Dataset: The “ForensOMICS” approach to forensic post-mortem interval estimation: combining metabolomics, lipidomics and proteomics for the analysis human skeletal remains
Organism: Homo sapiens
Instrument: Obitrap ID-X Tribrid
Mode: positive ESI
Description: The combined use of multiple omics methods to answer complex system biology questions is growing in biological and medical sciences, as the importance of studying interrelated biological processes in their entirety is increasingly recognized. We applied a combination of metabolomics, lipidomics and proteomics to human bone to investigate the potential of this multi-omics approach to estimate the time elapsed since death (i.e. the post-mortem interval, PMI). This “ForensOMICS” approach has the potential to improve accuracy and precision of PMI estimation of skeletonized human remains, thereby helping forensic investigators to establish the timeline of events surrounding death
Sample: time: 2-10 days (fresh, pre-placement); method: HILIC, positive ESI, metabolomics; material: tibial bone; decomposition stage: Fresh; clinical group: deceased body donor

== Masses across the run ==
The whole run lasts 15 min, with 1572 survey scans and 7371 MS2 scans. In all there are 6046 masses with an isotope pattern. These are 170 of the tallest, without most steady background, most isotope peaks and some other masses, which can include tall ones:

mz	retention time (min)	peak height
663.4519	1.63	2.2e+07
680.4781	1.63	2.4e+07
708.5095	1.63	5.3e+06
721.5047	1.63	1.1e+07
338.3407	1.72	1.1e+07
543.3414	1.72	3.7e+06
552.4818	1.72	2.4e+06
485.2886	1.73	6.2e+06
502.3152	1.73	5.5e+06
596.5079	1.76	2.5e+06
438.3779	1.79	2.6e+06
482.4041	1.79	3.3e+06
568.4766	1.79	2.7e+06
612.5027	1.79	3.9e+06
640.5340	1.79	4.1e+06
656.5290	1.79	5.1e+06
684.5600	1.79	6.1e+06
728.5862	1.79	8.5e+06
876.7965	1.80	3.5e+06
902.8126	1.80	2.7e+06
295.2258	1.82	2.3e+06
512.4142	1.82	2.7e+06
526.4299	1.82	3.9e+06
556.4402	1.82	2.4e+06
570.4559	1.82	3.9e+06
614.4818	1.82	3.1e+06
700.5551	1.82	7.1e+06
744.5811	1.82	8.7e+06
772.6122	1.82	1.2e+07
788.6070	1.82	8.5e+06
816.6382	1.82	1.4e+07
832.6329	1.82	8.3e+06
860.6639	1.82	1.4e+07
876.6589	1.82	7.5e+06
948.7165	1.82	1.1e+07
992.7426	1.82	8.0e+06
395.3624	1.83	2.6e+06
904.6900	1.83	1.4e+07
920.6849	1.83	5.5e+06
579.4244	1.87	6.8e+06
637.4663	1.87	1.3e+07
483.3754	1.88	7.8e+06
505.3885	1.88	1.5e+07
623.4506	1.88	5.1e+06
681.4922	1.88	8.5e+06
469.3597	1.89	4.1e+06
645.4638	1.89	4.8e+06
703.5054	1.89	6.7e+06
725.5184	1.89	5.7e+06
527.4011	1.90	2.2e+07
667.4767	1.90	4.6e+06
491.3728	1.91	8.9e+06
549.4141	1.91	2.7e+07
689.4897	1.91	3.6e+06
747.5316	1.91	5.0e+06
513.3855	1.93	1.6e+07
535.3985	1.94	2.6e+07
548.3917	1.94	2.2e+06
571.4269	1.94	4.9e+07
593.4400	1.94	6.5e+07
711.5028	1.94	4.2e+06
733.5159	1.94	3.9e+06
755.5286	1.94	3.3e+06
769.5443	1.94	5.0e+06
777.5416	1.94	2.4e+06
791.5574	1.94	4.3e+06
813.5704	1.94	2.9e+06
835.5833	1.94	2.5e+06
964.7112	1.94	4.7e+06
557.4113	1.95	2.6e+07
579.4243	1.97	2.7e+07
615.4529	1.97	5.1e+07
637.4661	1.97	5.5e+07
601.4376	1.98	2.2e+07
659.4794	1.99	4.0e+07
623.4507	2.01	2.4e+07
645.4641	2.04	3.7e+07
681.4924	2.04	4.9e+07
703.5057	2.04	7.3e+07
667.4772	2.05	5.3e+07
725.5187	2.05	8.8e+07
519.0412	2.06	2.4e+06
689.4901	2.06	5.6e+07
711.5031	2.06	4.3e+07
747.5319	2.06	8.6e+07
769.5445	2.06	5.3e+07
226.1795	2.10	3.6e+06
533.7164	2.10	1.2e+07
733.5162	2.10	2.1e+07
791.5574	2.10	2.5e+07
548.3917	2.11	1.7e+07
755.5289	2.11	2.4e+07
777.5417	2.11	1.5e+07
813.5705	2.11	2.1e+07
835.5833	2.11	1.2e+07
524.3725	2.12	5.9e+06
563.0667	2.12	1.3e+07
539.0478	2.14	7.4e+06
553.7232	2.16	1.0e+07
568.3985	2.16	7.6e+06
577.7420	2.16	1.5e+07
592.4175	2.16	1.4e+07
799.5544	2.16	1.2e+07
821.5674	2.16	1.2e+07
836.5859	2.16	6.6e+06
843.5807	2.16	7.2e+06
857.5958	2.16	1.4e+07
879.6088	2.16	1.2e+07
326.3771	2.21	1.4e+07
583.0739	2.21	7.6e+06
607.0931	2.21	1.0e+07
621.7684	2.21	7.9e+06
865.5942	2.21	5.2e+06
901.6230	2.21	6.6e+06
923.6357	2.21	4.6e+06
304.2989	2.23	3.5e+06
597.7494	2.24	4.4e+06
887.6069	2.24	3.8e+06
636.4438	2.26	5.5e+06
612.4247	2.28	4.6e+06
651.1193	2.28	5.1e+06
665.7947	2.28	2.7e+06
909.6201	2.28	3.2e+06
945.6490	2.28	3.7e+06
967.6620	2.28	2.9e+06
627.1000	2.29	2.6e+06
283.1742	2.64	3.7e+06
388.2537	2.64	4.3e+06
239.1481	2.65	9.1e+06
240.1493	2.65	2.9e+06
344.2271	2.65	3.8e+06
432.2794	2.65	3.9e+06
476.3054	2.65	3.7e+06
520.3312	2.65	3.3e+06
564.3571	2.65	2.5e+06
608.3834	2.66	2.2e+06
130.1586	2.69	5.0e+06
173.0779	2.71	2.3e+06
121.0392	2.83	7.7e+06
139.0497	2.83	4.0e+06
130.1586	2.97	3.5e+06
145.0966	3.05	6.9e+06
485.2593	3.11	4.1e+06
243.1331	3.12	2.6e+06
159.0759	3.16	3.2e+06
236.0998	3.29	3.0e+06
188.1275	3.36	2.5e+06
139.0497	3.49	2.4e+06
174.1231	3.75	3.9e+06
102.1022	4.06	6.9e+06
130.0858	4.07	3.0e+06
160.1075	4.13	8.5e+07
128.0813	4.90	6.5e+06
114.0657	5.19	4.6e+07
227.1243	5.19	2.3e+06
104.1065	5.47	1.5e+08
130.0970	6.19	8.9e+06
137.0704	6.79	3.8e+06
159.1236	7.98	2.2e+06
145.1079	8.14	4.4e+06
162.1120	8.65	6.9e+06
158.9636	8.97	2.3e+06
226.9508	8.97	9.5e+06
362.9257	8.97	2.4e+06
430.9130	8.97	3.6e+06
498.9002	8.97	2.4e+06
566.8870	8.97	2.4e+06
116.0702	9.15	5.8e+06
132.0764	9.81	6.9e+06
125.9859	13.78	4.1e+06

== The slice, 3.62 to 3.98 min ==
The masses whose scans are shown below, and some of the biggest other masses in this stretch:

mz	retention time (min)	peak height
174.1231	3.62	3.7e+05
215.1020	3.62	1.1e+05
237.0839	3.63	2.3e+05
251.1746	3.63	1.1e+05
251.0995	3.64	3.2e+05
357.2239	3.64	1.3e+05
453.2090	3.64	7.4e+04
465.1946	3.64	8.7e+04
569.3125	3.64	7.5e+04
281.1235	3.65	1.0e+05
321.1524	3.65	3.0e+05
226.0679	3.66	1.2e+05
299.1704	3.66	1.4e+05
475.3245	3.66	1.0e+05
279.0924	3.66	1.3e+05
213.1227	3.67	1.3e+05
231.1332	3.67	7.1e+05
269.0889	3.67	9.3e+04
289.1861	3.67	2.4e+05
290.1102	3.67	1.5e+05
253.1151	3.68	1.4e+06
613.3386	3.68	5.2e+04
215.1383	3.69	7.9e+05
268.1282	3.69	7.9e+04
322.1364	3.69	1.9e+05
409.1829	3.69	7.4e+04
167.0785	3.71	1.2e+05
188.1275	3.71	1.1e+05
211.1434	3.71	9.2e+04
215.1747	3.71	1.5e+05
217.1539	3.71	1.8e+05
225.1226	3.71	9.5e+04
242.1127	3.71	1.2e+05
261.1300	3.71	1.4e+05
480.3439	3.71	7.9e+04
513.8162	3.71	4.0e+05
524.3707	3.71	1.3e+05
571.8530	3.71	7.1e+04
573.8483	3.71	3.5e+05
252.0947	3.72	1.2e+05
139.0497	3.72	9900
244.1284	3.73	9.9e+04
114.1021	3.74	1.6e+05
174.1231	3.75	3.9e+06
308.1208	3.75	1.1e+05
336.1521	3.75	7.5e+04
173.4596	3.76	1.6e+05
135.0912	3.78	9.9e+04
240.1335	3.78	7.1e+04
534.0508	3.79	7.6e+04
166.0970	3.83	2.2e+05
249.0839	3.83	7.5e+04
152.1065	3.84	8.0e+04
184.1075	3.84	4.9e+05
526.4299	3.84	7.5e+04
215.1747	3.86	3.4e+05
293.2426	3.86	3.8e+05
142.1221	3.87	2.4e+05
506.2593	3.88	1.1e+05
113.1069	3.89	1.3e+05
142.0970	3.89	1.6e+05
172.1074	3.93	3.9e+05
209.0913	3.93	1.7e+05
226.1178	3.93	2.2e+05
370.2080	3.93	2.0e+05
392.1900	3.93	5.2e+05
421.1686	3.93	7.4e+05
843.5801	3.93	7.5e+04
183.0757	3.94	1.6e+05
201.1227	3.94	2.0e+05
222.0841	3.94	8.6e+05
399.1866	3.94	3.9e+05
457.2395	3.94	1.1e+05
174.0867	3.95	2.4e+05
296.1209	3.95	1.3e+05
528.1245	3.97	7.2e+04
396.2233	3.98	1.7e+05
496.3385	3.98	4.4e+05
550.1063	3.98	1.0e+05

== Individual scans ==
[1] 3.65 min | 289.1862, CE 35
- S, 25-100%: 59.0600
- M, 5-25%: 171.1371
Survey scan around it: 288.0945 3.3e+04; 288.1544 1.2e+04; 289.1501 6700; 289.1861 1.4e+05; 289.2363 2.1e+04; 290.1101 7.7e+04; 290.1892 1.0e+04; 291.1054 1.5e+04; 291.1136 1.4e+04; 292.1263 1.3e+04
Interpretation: Tentative composition C12H25N4O4+. Confidence 0.54.
Peak formulas, by exact mass:
  171.1371 C10H19O2+
  59.0600 C2H7N2+

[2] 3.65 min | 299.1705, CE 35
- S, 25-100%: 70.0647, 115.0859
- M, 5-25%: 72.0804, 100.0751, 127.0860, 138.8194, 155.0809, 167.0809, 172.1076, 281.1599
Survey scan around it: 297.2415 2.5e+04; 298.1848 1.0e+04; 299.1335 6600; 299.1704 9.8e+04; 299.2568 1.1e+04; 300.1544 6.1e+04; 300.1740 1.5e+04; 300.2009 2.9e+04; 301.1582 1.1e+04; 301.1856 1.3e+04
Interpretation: Likely formula C13H22N4O4 ([M+H]+, ion C13H23N4O4+). Confidence 0.96.
Peak formulas, by exact mass:
  281.1599 C13H21N4O3+ (H2O lost)
  172.1076 C7H14N3O2+
  167.0809 C8H11N2O2+
  155.0809 C7H11N2O2+
  127.0860 C6H11N2O+
  115.0859 C5H11N2O+
  100.0751 C5H10NO+
  72.0804 C4H10N+
  70.0647 C4H8N+
Candidates for C13H22N4O4 [M+H]+, with the chance of each:
  CC(C)C(NC=O)C(=O)NCC(=O)N1CCCC1C(N)=O (in silico): 0.13
  not listed: 0.87

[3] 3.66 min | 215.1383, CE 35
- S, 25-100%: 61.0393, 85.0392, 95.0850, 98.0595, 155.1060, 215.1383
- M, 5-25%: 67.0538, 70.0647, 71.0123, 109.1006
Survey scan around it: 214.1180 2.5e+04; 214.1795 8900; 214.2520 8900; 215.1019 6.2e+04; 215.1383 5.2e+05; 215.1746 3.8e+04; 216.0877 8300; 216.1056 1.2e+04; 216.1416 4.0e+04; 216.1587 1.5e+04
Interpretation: Tentatively Dethiobiotin, CC1NC(=O)NC1CCCCCC(=O)O (C10H18N2O3, [M+H]+). Confidence 0.57.
Peak formulas, by exact mass:
  215.1383 precursor
  155.1060 C9H15O2+ (CH4N2O lost)
  109.1006 C8H13+
  98.0595 C5H8NO+
  95.0850 C7H11+
  85.0392 C3H5N2O+
  71.0123 C3H3O2+
  70.0647 C4H8N+
  67.0538 C5H7+
Candidates for C10H18N2O3 [M+H]+, with the chance of each:
  Dethiobiotin, CC1NC(=O)NC1CCCCCC(=O)O: 0.57
  not listed: 0.43

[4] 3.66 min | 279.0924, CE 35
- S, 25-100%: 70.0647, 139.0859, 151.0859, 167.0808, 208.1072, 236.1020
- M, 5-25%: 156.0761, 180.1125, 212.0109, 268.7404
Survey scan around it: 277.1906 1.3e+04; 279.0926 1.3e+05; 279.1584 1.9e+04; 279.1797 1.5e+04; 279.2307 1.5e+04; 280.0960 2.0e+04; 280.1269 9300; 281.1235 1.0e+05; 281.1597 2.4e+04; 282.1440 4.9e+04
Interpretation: Unknown.

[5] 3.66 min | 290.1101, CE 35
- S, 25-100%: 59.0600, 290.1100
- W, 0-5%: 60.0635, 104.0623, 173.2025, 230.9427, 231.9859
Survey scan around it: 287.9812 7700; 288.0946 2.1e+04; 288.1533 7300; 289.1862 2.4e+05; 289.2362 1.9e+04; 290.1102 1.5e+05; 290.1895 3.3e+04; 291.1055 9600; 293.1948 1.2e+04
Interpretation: Likely formula C12H17N3O4 ([M+Na]+, ion C12H17N3NaO4+). This ion alone may not settle the call. Confidence 0.89.
Peak formulas, by exact mass:
  290.1100 precursor
  104.0623 C8H8+•
  59.0600 C2H7N2+

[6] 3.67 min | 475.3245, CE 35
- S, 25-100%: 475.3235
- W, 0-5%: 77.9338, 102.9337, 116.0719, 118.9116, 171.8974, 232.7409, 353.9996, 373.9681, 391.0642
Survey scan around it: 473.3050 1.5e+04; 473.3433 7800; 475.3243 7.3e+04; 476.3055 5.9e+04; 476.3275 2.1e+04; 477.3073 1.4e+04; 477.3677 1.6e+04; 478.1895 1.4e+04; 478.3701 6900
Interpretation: The ion is C24H44N4NaO4+. This ion alone may not settle the call.

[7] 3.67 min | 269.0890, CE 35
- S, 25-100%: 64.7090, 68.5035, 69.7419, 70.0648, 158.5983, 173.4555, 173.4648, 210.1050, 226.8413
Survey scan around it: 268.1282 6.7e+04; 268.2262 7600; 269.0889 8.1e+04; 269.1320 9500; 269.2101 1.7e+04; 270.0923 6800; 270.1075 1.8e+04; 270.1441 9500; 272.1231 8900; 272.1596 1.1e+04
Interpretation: The ion is C10H18KN2O4+. This ion alone may not settle the call. Some main peaks are unassigned, so the spectrum may be mixed.

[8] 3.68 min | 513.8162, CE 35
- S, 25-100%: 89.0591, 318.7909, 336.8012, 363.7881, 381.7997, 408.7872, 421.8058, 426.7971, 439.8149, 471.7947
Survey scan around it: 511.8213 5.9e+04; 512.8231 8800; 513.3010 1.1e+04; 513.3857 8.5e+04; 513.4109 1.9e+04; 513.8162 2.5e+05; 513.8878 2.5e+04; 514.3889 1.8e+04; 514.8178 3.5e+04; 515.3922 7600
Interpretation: Reads as inorganic or metal-containing ion. Confidence 0.80.

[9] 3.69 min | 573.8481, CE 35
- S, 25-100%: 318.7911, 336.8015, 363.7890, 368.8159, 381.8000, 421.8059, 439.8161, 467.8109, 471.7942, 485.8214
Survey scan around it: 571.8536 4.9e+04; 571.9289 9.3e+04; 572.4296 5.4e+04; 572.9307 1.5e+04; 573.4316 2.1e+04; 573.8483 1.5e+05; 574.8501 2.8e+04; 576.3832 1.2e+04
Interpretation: Reads as inorganic or metal-containing ion. Confidence 0.80.

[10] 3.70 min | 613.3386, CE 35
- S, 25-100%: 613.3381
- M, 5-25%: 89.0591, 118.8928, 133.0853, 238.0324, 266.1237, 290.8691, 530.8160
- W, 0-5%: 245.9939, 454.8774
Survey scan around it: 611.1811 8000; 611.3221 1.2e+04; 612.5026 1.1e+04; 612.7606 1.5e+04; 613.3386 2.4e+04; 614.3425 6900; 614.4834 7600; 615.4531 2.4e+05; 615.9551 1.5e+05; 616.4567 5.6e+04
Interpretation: Tentative composition C26H54NaO14+. A better scan would help confirm this.

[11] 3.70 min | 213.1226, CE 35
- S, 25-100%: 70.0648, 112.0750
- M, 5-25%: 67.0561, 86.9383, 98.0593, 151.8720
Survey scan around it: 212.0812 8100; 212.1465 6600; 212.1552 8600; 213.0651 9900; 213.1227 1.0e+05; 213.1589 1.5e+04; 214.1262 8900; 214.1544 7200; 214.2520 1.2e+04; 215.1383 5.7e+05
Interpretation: The ion is C10H17N2O3+. Confidence 0.99.
Peak formulas, by exact mass:
  112.0750 C6H10NO+
  98.0593 C5H8NO+
  70.0648 C4H8N+

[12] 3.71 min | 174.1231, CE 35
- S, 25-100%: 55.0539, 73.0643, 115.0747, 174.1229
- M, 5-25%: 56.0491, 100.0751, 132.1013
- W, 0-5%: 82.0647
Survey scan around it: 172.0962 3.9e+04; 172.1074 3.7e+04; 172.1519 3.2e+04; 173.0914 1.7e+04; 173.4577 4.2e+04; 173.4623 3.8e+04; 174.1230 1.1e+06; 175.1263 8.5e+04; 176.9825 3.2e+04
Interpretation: Likely formula C7H15N3O2 ([M+H]+, ion C7H16N3O2+). Confidence 0.99.
Peak formulas, by exact mass:
  174.1229 precursor
  132.1013 C6H14NO2+ (CH2N2 lost)
  115.0747 C6H11O2+ (CH5N3 lost)
  100.0751 C5H10NO+ (C2H6N2O lost)
  82.0647 C5H8N+ (C2H8N2O2 lost)
  73.0643 C4H9O+
  56.0491 C3H6N+
  55.0539 C4H7+

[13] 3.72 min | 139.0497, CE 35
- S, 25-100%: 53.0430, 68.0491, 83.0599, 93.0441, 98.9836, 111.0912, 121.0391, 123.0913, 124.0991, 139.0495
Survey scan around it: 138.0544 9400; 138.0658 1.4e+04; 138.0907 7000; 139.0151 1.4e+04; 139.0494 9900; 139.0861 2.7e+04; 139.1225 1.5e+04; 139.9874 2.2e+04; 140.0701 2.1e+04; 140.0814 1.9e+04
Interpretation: Likely formula C6H6N2O2 ([M+H]+, ion C6H7N2O2+). Confidence 0.96.
Peak formulas, by exact mass:
  139.0495 precursor
  121.0391 C6H5N2O+ (H2O lost)
  93.0441 C5H5N2+ (CH2O2 lost)
  83.0599 C4H7N2+ (C2O2 lost)
  68.0491 C4H6N+ (C2HNO2 lost)
Candidates for C6H6N2O2 [M+H]+, with the chance of each:
  Urocanic acid, O=C(O)C=Cc1cnc[nH]1: 0.23
  2-aminonicotinic acid, Nc1ncccc1C(=O)O: 0.08
  not listed: 0.69

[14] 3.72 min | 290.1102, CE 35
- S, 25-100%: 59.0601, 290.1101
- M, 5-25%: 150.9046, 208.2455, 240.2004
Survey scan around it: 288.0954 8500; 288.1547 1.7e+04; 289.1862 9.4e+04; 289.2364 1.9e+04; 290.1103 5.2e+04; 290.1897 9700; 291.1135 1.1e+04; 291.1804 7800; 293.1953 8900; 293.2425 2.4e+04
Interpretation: The ion is C12H17N3NaO4+. This ion alone may not settle the call. Confidence 0.97.
Peak formulas, by exact mass:
  290.1101 precursor
  59.0601 C2H7N2+

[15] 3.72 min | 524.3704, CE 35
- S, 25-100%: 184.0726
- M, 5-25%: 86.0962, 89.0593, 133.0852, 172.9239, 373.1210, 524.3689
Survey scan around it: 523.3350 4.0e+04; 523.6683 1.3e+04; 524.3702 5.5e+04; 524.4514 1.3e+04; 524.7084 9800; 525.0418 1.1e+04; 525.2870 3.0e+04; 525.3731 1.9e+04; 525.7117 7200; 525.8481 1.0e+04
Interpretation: The ion is C26H55NO7P+. A better scan would help confirm this. Confidence 0.98.
Peak formulas, by exact mass:
  524.3689 precursor
  184.0726 C5H15NO4P+
  86.0962 C5H12N+

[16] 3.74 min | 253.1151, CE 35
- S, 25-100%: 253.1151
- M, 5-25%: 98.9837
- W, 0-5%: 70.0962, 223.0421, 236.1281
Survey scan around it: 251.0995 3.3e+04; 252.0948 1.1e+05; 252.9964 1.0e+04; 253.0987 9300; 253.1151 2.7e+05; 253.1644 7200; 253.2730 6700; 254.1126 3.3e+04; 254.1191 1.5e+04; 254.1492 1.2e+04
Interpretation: Appears at about the same time as scan 7, and together they fit one molecule, C10H18N2O4, as [M+K]+ there and [M+Na]+ here. So this ion is probably C10H18N2NaO4+.
Candidates for C10H18N2O4 [M+Na]+, with the chance of each:
  N,N'-Diacetyl-lysine, CC(=O)NCCCCC(NC(C)=O)C(=O)O: 0.12
  not listed: 0.88

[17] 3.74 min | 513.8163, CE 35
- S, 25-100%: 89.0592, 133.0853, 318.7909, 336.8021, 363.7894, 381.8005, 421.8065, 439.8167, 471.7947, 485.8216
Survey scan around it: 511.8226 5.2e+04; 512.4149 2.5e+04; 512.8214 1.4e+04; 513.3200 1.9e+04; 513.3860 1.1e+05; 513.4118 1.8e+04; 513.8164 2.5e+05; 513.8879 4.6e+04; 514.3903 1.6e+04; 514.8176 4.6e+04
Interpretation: Reads as inorganic or metal-containing ion. Confidence 0.80.

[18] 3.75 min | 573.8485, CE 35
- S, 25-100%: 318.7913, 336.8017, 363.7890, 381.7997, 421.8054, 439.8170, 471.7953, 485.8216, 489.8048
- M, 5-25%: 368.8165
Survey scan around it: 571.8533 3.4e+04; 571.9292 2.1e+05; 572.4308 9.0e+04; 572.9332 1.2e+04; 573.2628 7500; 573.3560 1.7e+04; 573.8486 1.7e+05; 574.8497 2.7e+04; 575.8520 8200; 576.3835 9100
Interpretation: Reads as inorganic or metal-containing ion. Confidence 0.80.

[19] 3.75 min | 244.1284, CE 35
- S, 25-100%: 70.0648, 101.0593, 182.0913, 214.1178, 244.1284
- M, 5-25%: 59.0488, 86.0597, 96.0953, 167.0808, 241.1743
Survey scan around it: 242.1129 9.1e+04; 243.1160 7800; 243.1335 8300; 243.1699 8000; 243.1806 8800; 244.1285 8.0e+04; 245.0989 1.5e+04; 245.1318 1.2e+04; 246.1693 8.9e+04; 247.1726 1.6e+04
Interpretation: Likely formula C10H17N3O4 ([M+H]+, ion C10H18N3O4+). Confidence 0.71.
Peak formulas, by exact mass:
  244.1284 precursor
  214.1178 C9H16N3O3+ (CH2O lost)
  182.0913 C8H12N3O2+ (C2H6O2 lost)
  167.0808 C8H11N2O2+ (C2H7NO2 lost)
  101.0593 C5H9O2+
  86.0597 C4H8NO+
  70.0648 C4H8N+
  59.0488 C3H7O+

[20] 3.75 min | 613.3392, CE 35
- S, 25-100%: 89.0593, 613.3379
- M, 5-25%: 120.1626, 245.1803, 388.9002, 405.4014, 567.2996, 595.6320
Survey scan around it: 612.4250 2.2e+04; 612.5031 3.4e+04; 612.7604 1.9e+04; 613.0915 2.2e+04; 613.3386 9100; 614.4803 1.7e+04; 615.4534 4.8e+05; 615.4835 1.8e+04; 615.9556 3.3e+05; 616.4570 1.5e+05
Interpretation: Tentative composition C26H54NaO14+. A better scan would help confirm this. The spectrum may be mixed.

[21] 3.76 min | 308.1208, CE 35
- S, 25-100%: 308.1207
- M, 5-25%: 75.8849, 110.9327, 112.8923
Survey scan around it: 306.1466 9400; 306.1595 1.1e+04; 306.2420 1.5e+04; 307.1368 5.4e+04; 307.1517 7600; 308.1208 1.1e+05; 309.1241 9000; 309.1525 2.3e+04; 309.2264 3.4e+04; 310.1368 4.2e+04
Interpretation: The ion is C12H19N3NaO5+. This ion alone may not settle the call.

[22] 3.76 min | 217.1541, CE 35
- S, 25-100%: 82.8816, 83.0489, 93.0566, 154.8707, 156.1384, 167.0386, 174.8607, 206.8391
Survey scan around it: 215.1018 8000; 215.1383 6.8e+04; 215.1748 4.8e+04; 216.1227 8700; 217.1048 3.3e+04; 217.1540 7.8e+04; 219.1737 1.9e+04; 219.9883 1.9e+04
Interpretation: The ion is C10H21N2O3+. A better scan would help confirm this.

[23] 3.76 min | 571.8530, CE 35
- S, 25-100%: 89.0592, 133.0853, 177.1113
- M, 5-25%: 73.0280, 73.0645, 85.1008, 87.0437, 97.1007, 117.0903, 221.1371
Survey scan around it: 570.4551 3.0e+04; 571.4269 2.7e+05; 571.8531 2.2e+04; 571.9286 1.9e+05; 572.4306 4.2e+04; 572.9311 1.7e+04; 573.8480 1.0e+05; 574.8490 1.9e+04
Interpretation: Unassigned. The spectrum may be mixed.

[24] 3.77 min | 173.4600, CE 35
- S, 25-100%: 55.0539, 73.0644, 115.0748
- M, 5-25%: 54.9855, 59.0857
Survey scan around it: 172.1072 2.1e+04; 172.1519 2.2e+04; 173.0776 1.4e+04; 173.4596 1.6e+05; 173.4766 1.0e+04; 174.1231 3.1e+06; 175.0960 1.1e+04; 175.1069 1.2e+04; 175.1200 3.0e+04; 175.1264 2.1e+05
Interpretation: Unassigned.

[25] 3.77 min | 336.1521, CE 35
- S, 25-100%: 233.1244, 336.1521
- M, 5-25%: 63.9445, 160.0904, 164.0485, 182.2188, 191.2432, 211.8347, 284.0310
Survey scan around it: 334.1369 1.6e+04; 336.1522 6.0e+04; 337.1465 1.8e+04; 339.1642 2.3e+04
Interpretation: The ion is C14H23N3NaO5+. This ion alone may not settle the call.

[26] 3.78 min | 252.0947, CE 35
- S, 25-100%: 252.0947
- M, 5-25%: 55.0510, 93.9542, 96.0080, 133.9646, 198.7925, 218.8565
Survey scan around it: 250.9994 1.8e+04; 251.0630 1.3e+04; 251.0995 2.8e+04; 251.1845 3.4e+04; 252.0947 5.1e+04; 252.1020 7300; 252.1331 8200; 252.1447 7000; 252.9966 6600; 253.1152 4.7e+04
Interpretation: The ion is C9H15N3NaO4+. This ion alone may not settle the call.

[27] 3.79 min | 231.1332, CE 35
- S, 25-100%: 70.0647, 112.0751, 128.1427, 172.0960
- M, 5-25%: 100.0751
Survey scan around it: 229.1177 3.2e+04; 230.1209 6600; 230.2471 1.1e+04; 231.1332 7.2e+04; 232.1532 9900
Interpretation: Appears at about the same time as scan 16, and together they fit one molecule, C10H18N2O4, as [M+Na]+ there and [M+H]+ here. The ion is then C10H19N2O4+.
Peak formulas, by exact mass:
  172.0960 C8H14NO3+ (C2H5NO lost)
  128.1427 C8H18N+
  112.0751 C6H10NO+
  100.0751 C5H10NO+
  70.0647 C4H8N+

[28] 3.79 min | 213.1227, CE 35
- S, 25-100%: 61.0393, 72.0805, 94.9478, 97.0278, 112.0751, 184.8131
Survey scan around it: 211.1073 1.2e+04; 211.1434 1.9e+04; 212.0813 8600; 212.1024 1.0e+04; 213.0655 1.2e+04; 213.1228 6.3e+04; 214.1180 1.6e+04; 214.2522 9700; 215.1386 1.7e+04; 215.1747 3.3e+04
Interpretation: Tentative composition C10H17N2O3+. Confidence 0.75.
Peak formulas, by exact mass:
  112.0751 C6H10NO+
  97.0278 C5H5O2+
  72.0805 C4H10N+

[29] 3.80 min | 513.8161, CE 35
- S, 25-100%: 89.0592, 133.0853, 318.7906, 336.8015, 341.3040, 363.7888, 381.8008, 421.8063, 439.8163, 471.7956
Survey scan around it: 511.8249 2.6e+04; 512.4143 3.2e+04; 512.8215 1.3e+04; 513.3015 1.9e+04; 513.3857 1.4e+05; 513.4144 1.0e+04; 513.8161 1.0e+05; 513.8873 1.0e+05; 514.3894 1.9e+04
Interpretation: Reads as inorganic or metal-containing ion. Confidence 0.80. The spectrum may be mixed.

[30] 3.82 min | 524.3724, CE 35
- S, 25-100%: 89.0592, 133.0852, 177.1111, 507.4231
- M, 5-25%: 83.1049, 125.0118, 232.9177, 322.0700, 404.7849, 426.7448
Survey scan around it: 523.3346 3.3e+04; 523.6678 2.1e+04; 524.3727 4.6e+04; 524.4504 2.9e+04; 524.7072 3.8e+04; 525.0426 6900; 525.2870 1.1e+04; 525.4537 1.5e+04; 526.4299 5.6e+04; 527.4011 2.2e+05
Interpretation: Unassigned. The spectrum may be mixed.

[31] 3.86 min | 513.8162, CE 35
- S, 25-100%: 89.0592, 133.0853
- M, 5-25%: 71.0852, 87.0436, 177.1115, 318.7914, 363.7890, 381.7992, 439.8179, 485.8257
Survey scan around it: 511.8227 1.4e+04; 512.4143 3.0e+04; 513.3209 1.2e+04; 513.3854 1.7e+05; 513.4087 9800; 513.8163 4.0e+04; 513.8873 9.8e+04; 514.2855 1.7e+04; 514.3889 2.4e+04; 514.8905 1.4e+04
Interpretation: Reads as inorganic or metal-containing ion. Confidence 0.80. The spectrum may be mixed.

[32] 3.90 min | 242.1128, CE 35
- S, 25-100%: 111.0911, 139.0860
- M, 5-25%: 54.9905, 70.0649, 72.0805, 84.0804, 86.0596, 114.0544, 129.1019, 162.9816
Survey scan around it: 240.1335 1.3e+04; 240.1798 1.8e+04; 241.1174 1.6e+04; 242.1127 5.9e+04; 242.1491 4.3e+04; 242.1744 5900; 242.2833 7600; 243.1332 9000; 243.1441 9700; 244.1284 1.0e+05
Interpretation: Likely formula C10H15N3O4 ([M+H]+, ion C10H16N3O4+). Confidence 0.72.
Peak formulas, by exact mass:
  139.0860 C7H11N2O+
  129.1019 C6H13N2O+
  114.0544 C5H8NO2+
  111.0911 C6H11N2+
  86.0596 C4H8NO+
  84.0804 C5H10N+
  72.0805 C4H10N+
  70.0649 C4H8N+

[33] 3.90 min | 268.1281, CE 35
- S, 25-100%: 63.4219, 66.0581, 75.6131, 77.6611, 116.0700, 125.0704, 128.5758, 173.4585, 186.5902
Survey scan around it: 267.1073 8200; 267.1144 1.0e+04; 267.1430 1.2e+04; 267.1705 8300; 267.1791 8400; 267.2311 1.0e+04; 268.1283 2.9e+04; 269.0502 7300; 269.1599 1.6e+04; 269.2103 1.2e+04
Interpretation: Tentative composition C12H18N3O4+. This ion alone may not settle the call. Some main peaks are unassigned, so the spectrum may be mixed.

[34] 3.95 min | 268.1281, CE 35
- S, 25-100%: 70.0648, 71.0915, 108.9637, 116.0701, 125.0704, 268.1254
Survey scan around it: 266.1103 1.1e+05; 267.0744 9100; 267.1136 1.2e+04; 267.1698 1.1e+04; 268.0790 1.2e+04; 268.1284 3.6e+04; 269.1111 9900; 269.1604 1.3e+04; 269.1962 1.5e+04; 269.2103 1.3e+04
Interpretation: Tentative composition C12H18N3O4+. Confidence 0.62.
Peak formulas, by exact mass:
  268.1254 precursor
  125.0704 C6H9N2O+
  116.0701 C5H10NO2+
  70.0648 C4H8N+

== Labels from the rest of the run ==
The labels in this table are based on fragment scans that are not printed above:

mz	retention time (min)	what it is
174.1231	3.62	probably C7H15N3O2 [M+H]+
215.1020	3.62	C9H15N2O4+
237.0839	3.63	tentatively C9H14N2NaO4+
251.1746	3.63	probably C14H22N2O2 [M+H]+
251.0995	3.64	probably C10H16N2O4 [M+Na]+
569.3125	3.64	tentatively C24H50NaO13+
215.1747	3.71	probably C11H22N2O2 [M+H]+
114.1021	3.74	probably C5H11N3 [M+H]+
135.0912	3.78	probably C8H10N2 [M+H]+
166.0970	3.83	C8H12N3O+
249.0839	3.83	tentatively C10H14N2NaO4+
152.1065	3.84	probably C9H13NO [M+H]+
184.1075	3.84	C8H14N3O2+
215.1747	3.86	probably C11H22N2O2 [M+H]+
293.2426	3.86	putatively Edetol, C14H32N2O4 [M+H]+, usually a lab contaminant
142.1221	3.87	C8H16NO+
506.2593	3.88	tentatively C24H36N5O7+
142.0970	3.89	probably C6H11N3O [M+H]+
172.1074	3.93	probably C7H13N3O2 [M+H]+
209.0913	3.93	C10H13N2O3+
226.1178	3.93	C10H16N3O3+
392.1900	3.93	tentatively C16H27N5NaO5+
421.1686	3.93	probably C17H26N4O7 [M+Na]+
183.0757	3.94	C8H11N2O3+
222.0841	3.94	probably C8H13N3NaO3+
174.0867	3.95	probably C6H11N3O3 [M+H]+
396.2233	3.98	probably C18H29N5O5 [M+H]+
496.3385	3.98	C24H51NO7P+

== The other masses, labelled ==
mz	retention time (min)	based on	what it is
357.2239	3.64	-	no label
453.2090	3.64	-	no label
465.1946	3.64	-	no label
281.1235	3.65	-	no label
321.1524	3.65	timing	probably [M+Na]+ of the molecule that gives 299.1704 (C13H22N4O4)
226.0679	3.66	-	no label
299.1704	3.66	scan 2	probably C13H22N4O4 [M+H]+
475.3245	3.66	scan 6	probably C24H44N4NaO4+
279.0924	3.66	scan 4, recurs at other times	no label (perhaps background, or a peak's tail)
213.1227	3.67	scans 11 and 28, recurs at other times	C10H17N2O3+ (perhaps background, or a peak's tail)
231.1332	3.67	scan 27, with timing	probably [M+H]+ of the molecule that gives 253.1151 (C10H18N2O4)
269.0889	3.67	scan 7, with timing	probably [M+K]+ of the molecule that gives 253.1151 (C10H18N2O4)
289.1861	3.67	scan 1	tentatively C12H25N4O4+
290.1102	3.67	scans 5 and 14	probably C12H17N3O4 [M+Na]+
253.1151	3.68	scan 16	probably C10H18N2O4 [M+Na]+
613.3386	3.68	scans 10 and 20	tentatively C26H54NaO14+
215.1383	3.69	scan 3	tentatively Dethiobiotin, C10H18N2O3 [M+H]+
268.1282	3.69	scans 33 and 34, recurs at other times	tentatively C12H18N3O4+ (the spectrum may be mixed) (perhaps background, or a peak's tail)
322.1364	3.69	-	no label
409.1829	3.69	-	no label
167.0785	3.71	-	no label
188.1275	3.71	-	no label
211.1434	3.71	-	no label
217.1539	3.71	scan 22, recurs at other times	probably C10H21N2O3+ (perhaps background, or a peak's tail)
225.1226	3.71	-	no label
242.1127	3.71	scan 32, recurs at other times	probably C10H15N3O4 [M+H]+ (perhaps background, or a peak's tail)
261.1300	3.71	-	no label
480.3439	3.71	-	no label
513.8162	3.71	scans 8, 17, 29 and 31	probably an inorganic or metal-containing ion
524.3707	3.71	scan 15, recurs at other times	probably C26H55NO7P+ (perhaps background, or a peak's tail)
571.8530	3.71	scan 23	no label
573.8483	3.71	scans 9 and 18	probably an inorganic or metal-containing ion
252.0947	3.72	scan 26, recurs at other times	probably C9H15N3NaO4+ (perhaps background, or a peak's tail)
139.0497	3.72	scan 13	probably C6H6N2O2 [M+H]+
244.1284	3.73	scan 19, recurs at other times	probably C10H17N3O4 [M+H]+ (perhaps background, or a peak's tail)
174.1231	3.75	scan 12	probably C7H15N3O2 [M+H]+
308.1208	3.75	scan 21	probably C12H19N3NaO5+
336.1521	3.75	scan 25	probably C14H23N3NaO5+
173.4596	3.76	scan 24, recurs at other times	no label (perhaps background, or a peak's tail)
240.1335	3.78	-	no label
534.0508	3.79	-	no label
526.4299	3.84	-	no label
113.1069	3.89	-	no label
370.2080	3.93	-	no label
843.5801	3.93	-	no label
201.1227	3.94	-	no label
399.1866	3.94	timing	probably [M+H]+ of the molecule that gives 421.1686 (C17H26N4O7)
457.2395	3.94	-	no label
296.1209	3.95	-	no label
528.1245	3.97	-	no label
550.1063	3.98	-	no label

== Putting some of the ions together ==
- At 3.66 min, 2 masses probably come from one molecule, C13H22N4O4: 299.1704 [M+H]+ and 321.1524 [M+Na]+.
- At 3.68 min, 3 masses probably come from one molecule, C10H18N2O4: 253.1151 [M+Na]+, 231.1332 [M+H]+ and 269.0889 [M+K]+.
- At 3.93 min, 2 masses probably come from one molecule, C17H26N4O7: 421.1686 [M+Na]+ and 399.1866 [M+H]+.